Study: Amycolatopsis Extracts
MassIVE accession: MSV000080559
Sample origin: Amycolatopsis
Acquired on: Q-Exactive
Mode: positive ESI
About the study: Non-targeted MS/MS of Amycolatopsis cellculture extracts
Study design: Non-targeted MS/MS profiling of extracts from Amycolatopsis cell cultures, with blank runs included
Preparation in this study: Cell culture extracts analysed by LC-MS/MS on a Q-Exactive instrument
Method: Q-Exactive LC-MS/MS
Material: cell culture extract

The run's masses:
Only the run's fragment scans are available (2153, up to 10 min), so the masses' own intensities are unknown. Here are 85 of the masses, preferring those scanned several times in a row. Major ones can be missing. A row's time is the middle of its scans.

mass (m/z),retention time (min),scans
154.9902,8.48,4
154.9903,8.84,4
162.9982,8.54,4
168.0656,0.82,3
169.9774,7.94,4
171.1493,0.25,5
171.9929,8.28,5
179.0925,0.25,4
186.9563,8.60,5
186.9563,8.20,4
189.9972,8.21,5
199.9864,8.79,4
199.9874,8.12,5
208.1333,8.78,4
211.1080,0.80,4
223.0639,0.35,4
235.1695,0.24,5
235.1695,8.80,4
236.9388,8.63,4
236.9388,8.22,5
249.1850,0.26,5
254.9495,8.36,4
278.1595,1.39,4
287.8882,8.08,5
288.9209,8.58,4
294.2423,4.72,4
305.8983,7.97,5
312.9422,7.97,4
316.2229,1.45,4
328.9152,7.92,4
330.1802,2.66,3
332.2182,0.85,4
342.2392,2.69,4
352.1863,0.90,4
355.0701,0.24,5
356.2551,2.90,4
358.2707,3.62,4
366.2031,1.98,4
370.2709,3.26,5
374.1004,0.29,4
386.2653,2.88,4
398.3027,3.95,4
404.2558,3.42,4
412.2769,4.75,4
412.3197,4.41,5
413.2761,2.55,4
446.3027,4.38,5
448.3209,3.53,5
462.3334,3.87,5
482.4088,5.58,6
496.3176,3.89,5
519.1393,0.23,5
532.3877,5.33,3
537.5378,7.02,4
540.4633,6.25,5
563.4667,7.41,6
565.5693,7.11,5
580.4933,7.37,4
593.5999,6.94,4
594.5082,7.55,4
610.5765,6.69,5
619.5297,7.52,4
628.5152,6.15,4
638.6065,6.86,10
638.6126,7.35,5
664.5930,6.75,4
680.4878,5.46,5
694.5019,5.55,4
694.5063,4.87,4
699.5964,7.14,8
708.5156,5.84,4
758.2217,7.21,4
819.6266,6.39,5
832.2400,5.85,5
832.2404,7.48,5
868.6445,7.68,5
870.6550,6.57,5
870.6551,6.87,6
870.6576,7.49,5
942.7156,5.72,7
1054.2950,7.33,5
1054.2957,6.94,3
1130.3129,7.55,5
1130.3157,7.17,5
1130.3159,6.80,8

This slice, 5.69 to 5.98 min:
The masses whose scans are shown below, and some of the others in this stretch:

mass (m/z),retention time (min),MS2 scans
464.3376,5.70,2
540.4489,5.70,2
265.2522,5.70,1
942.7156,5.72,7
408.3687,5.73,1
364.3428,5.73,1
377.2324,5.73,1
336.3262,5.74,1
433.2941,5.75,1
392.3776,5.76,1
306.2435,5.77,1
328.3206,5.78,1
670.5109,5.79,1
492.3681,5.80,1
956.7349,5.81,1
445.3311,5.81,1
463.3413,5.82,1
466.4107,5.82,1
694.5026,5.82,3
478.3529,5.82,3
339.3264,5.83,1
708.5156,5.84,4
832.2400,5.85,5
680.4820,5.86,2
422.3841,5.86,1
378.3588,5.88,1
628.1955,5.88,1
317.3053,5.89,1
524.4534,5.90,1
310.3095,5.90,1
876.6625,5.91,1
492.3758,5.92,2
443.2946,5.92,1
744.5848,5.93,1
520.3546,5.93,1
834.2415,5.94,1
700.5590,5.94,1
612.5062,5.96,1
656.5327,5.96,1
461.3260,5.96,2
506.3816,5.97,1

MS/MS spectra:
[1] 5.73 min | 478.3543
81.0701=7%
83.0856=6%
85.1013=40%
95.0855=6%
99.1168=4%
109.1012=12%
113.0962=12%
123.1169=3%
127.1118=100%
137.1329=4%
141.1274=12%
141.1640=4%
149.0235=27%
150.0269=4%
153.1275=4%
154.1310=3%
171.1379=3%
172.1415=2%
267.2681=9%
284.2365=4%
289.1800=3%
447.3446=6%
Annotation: Tentative composition C28H48NO5+. A better scan would help confirm this. (p = 0.88).
Fragment ions:
81.0701 C6H9+
83.0856 C6H11+
85.1013 C6H13+
95.0855 C7H11+
109.1012 C8H13+
113.0962 C7H13O+
127.1118 C8H15O+
137.1329 C10H17+
141.1274 C9H17O+
149.0235 C8H5O3+
267.2681 C18H35O+
284.2365 C20H30N+ (loss of C8H18O5)

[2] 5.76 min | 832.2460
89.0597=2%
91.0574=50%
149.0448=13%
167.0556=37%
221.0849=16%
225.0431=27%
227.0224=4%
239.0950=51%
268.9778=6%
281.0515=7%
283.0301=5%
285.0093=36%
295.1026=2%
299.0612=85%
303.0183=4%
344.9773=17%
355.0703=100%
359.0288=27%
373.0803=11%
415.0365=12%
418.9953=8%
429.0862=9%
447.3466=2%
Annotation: Reads as siloxane background ion. (p = 0.95)

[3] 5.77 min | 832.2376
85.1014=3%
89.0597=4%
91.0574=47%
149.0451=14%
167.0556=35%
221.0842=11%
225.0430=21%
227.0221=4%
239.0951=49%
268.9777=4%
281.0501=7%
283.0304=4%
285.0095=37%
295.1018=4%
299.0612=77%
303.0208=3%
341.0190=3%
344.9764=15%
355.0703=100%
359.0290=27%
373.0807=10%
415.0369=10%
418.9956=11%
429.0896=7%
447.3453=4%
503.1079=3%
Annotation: Reads as siloxane background ion. (p = 0.95)

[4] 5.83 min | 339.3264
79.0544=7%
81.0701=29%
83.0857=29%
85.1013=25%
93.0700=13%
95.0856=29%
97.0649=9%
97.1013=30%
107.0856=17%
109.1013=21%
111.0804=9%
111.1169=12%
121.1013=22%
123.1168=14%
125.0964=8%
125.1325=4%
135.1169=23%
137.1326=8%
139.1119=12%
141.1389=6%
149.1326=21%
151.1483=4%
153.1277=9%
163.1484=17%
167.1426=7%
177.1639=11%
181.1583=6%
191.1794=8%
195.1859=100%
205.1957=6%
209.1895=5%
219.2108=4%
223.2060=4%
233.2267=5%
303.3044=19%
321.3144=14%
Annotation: Ion formula C22H43O2+; adduct and structure open. (p = 1.00). Likely class: Fatty Acyls.
Fragment ions:
79.0544 C6H7+
81.0701 C6H9+
83.0857 C6H11+
85.1013 C6H13+
93.0700 C7H9+
95.0856 C7H11+
97.0649 C6H9O+
97.1013 C7H13+
107.0856 C8H11+
109.1013 C8H13+
111.0804 C7H11O+
111.1169 C8H15+
121.1013 C9H13+
123.1168 C9H15+
125.0964 C8H13O+
125.1325 C9H17+
135.1169 C10H15+
137.1326 C10H17+
139.1119 C9H15O+
149.1326 C11H17+
151.1483 C11H19+ (loss of C11H24O2)
153.1277 C10H17O+ (loss of C12H26O)
163.1484 C12H19+
167.1426 C11H19O+ (loss of C11H24O)
177.1639 C13H21+
181.1583 C12H21O+ (loss of C10H22O)
209.1895 C14H25O+ (loss of C8H18O)
223.2060 C15H27O+ (loss of C7H16O)
303.3044 C22H39+ (loss of 2 H2O)
321.3144 C22H41O+ (loss of H2O)

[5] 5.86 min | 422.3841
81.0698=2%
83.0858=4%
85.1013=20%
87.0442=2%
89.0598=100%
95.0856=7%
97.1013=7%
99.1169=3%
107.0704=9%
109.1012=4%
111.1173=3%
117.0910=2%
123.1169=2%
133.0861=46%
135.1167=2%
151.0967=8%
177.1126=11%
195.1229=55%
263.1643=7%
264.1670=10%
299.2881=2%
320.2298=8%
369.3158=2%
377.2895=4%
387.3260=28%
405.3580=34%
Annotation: [M+NH4]+ of C23H48O5; a weak lead is 2-[2-[2-(2-pentadecoxyethoxy)ethoxy]ethoxy]ethanol, CCCCCCCCCCCCCCCOCCOCCOCCOCCO or something close to it. (p = 0.54). Likely class: Organooxygen compounds.
Fragment ions:
85.1013 C6H13+
95.0856 C7H11+
97.1013 C7H13+
107.0704 C4H11O3+
151.0967 C6H15O4+
195.1229 C8H19O5+
405.3580 C23H49O5+ (loss of NH3)

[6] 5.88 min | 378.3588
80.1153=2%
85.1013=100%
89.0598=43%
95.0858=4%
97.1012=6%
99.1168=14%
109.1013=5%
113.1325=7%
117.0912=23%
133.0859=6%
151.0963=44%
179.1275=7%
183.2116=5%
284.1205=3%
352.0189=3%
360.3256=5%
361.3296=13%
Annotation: [M+NH4]+ of C21H44O4; a weak lead is 1-[1-(1-dodecoxypropan-2-yloxy)propan-2-yloxy]propan-2-ol, CCCCCCCCCCCCOCC(C)OCC(C)OCC(C)O or something close to it. (p = 0.55). Likely class: Organooxygen compounds.
Fragment ions:
85.1013 C6H13+
97.1012 C7H13+
99.1168 C7H15+
109.1013 C8H13+
113.1325 C8H17+
117.0912 C6H13O2+
151.0963 C6H15O4+
179.1275 C8H19O4+ (loss of C13H29N)
183.2116 C13H27+
361.3296 C21H45O4+ (loss of NH3)

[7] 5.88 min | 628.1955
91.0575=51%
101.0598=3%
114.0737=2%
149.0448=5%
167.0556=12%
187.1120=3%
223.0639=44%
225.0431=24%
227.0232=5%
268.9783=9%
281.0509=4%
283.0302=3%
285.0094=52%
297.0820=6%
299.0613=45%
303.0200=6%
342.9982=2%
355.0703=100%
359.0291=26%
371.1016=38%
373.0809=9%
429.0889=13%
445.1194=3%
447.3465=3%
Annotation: Reads as siloxane background ion. (p = 0.95)

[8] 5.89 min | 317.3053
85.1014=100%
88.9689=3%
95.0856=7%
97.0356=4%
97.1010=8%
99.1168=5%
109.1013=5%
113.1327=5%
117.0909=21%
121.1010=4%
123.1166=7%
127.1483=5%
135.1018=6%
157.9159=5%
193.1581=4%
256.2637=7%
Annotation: Ion C19H41O3+, likely [M+H]+ of C19H40O3; structure open. (p = 0.88).
Fragment ions:
85.1014 C6H13+
95.0856 C7H11+
97.1010 C7H13+
99.1168 C7H15+
109.1013 C8H13+
113.1327 C8H17+
117.0909 C6H13O2+
121.1010 C9H13+
123.1166 C9H15+
127.1483 C9H19+ (loss of C10H22O3)
135.1018 C6H15O3+ (loss of C13H26)

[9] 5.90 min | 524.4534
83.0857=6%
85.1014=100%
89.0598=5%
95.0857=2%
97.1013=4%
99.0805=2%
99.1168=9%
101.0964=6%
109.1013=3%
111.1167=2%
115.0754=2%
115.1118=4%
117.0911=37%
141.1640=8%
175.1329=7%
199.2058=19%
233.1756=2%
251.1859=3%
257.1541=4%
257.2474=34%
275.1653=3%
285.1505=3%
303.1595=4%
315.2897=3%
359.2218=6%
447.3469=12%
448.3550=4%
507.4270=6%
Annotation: Ion C28H62NO7+, likely [M+NH4]+ of C28H58O7; structure open. (p = 0.95). Likely class: Organooxygen compounds.
Candidates for C28H58O7 [M+NH4]+, with the chance of each:
CCCCCCCCCCOCC(C)OCC(C)OCC(C)OCC(C)OCC(C)OCC(C)O (in silico): 11%
CCCCCCCCCCCCCCCCOCCOCCOCCOCCOCCOCCO: 5%
CCCCCCCCCCCCCOCC(C)OCC(C)OCC(C)OCCOCCOCCO: 4%
none of these: 80%
Fragment ions:
83.0857 C6H11+
85.1014 C6H13+
99.1168 C7H15+
101.0964 C6H13O+
117.0911 C6H13O2+
141.1640 C10H21+
175.1329 C9H19O3+
199.2058 C13H27O+
257.2474 C16H33O2+
507.4270 C28H59O7+ (loss of NH3)

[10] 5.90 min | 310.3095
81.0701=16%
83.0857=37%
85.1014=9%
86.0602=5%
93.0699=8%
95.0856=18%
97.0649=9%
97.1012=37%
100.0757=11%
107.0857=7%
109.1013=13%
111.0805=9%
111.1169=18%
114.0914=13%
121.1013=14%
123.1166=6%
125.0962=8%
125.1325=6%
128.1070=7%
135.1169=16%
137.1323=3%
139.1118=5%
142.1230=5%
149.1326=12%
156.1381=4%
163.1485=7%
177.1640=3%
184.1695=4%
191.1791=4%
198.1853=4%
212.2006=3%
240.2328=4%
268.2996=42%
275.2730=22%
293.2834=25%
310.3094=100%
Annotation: A weak lead: FA 20:1 amide, C20H39NO, [M+H]+. (p = 0.59).
Fragment ions:
81.0701 C6H9+
83.0857 C6H11+
85.1014 C6H13+
86.0602 C4H8NO+
93.0699 C7H9+
95.0856 C7H11+
97.0649 C6H9O+
97.1012 C7H13+
100.0757 C5H10NO+
107.0857 C8H11+
109.1013 C8H13+
111.0805 C7H11O+ (loss of C13H29N)
111.1169 C8H15+ (loss of C12H25NO)
114.0914 C6H12NO+ (loss of C14H28)
121.1013 C9H13+
123.1166 C9H15+ (loss of C11H25NO)
125.0962 C8H13O+ (loss of C12H27N)
125.1325 C9H17+ (loss of C11H23NO)
128.1070 C7H14NO+ (loss of C13H26)
135.1169 C10H15+
137.1323 C10H17+ (loss of C10H23NO)
139.1118 C9H15O+ (loss of C11H25N)
142.1230 C8H16NO+ (loss of C12H24)
149.1326 C11H17+
156.1381 C9H18NO+ (loss of C11H22)
163.1485 C12H19+
184.1695 C11H22NO+ (loss of C9H18)
198.1853 C12H24NO+ (loss of C8H16)
212.2006 C13H26NO+ (loss of C7H14)
240.2328 C15H30NO+ (loss of C5H10)
268.2996 C18H38N+ (loss of C2H2O)
275.2730 C20H35+ (loss of H2O + NH3)
293.2834 C20H37O+ (loss of NH3)
310.3094 C20H40NO+ precursor

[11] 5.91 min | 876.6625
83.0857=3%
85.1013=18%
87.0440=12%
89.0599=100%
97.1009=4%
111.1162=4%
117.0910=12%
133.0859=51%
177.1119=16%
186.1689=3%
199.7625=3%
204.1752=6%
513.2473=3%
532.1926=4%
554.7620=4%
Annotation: [M+NH4]+ of C44H90O15; a weak lead is CCCCCCCCCCCCCCCCOCCOCCOCCOCCOCCOCCOCCOCCOCCOCCOCCOCCOCCOCCO or something close to it. (p = 0.52). Likely class: Organooxygen compounds.
Candidates for C44H90O15 [M+NH4]+, with the chance of each:
CCCCCCCCCCCCCCCCOCCOCCOCCOCCOCCOCCOCCOCCOCCOCCOCCOCCOCCOCCO: 43%
none of these: 57%
Fragment ions:
85.1013 C6H13+
87.0440 C4H7O2+
89.0599 C4H9O2+
117.0910 C6H13O2+
133.0859 C6H13O3+
177.1119 C8H17O4+
204.1752 C14H22N+

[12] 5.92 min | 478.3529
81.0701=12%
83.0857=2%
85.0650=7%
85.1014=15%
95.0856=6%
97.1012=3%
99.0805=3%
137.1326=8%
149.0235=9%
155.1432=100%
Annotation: Ion formula C28H48NO5+; adduct and structure open. (p = 0.95).
Fragment ions:
81.0701 C6H9+
85.0650 C5H9O+
85.1014 C6H13+
95.0856 C7H11+
137.1326 C10H17+
149.0235 C8H5O3+
155.1432 C10H19O+

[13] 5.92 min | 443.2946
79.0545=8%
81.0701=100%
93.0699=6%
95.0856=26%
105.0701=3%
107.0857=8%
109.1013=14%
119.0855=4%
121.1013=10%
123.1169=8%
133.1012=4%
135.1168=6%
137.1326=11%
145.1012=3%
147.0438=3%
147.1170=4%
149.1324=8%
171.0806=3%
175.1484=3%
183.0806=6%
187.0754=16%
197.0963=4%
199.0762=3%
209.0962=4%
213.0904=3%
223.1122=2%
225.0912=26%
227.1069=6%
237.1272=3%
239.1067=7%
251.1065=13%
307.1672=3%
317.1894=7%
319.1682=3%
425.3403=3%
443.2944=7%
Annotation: Ion formula C31H39O2+; adduct and structure open. (p = 0.95). Likely class: Prenol lipids.
Fragment ions:
79.0545 C6H7+
81.0701 C6H9+
93.0699 C7H9+
95.0856 C7H11+
107.0857 C8H11+
109.1013 C8H13+
119.0855 C9H11+
121.1013 C9H13+
123.1169 C9H15+
135.1168 C10H15+
137.1326 C10H17+
149.1324 C11H17+
183.0806 C13H11O+
187.0754 C12H11O2+
197.0963 C14H13O+
225.0912 C15H13O2+
227.1069 C15H15O2+
239.1067 C16H15O2+
251.1065 C17H15O2+ (loss of C14H24)
317.1894 C23H25O+ (loss of C8H14O)
443.2944 C31H39O2+ precursor

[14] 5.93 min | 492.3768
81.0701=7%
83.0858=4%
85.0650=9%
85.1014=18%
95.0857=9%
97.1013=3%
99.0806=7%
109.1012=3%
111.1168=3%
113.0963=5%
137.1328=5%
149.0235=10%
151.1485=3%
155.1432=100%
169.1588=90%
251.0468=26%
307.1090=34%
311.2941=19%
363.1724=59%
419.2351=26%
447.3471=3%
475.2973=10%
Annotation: Small ions: 155.1432 C10H19O+, 99.0806 C6H11O+, 95.0857 C7H11+, 85.1014 C6H13+, 85.0650 C5H9O+, 81.0701 C6H9+. No confident formula. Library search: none.

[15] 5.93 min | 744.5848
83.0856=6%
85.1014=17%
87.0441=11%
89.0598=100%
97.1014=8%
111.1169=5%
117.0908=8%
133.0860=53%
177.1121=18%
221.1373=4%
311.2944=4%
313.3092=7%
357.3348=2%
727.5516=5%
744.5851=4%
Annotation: [M+NH4]+ of C38H78O12; a weak lead is CCCCCCCCCCCCCCCCOCCOCCOCCOCCOCCOCCOCCOCCOCCOCCOCCO or something close to it. (p = 0.63). Likely class: Organooxygen compounds.
Fragment ions:
83.0856 C6H11+
85.1014 C6H13+
87.0441 C4H7O2+
89.0598 C4H9O2+
97.1014 C7H13+
111.1169 C8H15+
117.0908 C6H13O2+
133.0860 C6H13O3+
177.1121 C8H17O4+
311.2944 C20H39O2+
313.3092 C20H41O2+
744.5851 C38H82NO12+ precursor

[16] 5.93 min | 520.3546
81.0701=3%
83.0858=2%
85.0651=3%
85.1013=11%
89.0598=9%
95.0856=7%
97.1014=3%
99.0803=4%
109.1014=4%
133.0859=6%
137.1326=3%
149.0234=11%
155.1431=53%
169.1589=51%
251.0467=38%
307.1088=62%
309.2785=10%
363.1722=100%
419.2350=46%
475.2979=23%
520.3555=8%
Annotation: [M+NH4]+ of C30H47O4P; best candidate, uncertain: bis(2,4-ditert-butylphenyl) ethyl phosphate, CCOP(=O)(Oc1ccc(C(C)(C)C)cc1C(C)(C)C)Oc1ccc(C(C)(C)C)cc1C(C)(C)C. (p = 0.67).
Candidates for C30H47O4P [M+NH4]+, with the chance of each:
bis(2,4-ditert-butylphenyl) ethyl phosphate, CCOP(=O)(Oc1ccc(C(C)(C)C)cc1C(C)(C)C)Oc1ccc(C(C)(C)C)cc1C(C)(C)C: 67%
none of these: 33%
Fragment ions:
85.1013 C6H13+
95.0856 C7H11+
99.0803 C6H11O+
109.1014 C8H13+
155.1431 C10H19O+
169.1589 C11H21O+
251.0467 C12H12O4P+
307.1088 C16H20O4P+
363.1722 C20H28O4P+ (loss of C10H23N)
419.2350 C24H36O4P+ (loss of C6H15N)
475.2979 C28H44O4P+ (loss of C2H7N)
520.3555 C30H51NO4P+ precursor

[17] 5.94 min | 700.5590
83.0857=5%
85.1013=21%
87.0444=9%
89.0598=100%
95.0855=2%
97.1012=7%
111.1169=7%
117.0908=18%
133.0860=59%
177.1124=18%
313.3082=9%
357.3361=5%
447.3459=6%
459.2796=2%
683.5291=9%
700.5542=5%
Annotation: [M+NH4]+ of C36H74O11; a weak lead is CCCCCCCCCCCCCCCCOCCOCCOCCOCCOCCOCCOCCOCCOCCOCCO or something close to it. (p = 0.50). Likely class: Organooxygen compounds.
Fragment ions:
83.0857 C6H11+
85.1013 C6H13+
87.0444 C4H7O2+
89.0598 C4H9O2+
97.1012 C7H13+
111.1169 C8H15+
117.0908 C6H13O2+
133.0860 C6H13O3+
177.1124 C8H17O4+
357.3361 C22H45O3+
683.5291 C36H75O11+ (loss of NH3)
700.5542 C36H78NO11+ precursor

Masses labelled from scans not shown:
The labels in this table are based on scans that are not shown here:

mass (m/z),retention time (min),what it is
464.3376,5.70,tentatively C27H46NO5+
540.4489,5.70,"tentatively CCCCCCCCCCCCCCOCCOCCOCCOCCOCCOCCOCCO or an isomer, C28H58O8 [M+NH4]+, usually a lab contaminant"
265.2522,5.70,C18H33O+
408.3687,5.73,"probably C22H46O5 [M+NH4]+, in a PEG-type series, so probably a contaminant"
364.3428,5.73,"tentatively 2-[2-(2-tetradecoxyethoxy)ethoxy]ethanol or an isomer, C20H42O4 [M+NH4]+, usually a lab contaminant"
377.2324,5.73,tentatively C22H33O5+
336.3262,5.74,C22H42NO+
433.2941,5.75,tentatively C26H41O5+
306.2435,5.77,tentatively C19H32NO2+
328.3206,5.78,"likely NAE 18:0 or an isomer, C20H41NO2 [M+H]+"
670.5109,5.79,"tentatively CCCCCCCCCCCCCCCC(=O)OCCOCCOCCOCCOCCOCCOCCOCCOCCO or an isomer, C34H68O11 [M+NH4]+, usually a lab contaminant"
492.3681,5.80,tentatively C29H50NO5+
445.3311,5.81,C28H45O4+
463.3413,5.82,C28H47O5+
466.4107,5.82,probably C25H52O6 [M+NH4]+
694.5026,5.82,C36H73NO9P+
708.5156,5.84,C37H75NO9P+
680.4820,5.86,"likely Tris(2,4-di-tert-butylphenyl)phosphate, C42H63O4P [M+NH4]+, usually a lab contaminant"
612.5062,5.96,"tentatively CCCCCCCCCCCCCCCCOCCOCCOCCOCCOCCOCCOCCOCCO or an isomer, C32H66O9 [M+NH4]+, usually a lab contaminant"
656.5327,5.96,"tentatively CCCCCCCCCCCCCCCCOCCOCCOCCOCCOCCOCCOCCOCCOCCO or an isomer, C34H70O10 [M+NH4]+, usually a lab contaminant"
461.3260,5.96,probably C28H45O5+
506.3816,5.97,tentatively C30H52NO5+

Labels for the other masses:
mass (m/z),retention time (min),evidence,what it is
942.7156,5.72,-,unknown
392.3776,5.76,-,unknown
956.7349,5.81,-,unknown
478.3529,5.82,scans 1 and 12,tentatively C28H48NO5+
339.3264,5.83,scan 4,C22H43O2+
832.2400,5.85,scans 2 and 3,probably a siloxane background ion
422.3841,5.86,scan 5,"tentatively 2-[2-[2-(2-pentadecoxyethoxy)ethoxy]ethoxy]ethanol or an isomer, C23H48O5 [M+NH4]+, usually a lab contaminant"
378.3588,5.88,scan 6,"tentatively 1-[1-(1-dodecoxypropan-2-yloxy)propan-2-yloxy]propan-2-ol or an isomer, C21H44O4 [M+NH4]+, usually a lab contaminant"
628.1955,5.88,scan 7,probably a siloxane background ion
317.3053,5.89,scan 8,probably C19H40O3 [M+H]+
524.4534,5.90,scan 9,"probably C28H58O7 [M+NH4]+, in a PEG-type series, so probably a contaminant"
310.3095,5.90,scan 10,"tentatively FA 20:1 amide, C20H39NO [M+H]+"
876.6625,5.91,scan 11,"tentatively CCCCCCCCCCCCCCCCOCCOCCOCCOCCOCCOCCOCCOCCOCCOCCOCCOCCOCCOCCO or an isomer, C44H90O15 [M+NH4]+, usually a lab contaminant"
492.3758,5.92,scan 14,unknown
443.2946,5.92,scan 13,C31H39O2+
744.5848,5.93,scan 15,"tentatively CCCCCCCCCCCCCCCCOCCOCCOCCOCCOCCOCCOCCOCCOCCOCCOCCO or an isomer, C38H78O12 [M+NH4]+, usually a lab contaminant"
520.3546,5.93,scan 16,"tentatively bis(2,4-ditert-butylphenyl) ethyl phosphate, C30H47O4P [M+NH4]+, usually a lab contaminant"
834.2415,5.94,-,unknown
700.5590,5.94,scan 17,"tentatively CCCCCCCCCCCCCCCCOCCOCCOCCOCCOCCOCCOCCOCCOCCOCCO or an isomer, C36H74O11 [M+NH4]+, usually a lab contaminant"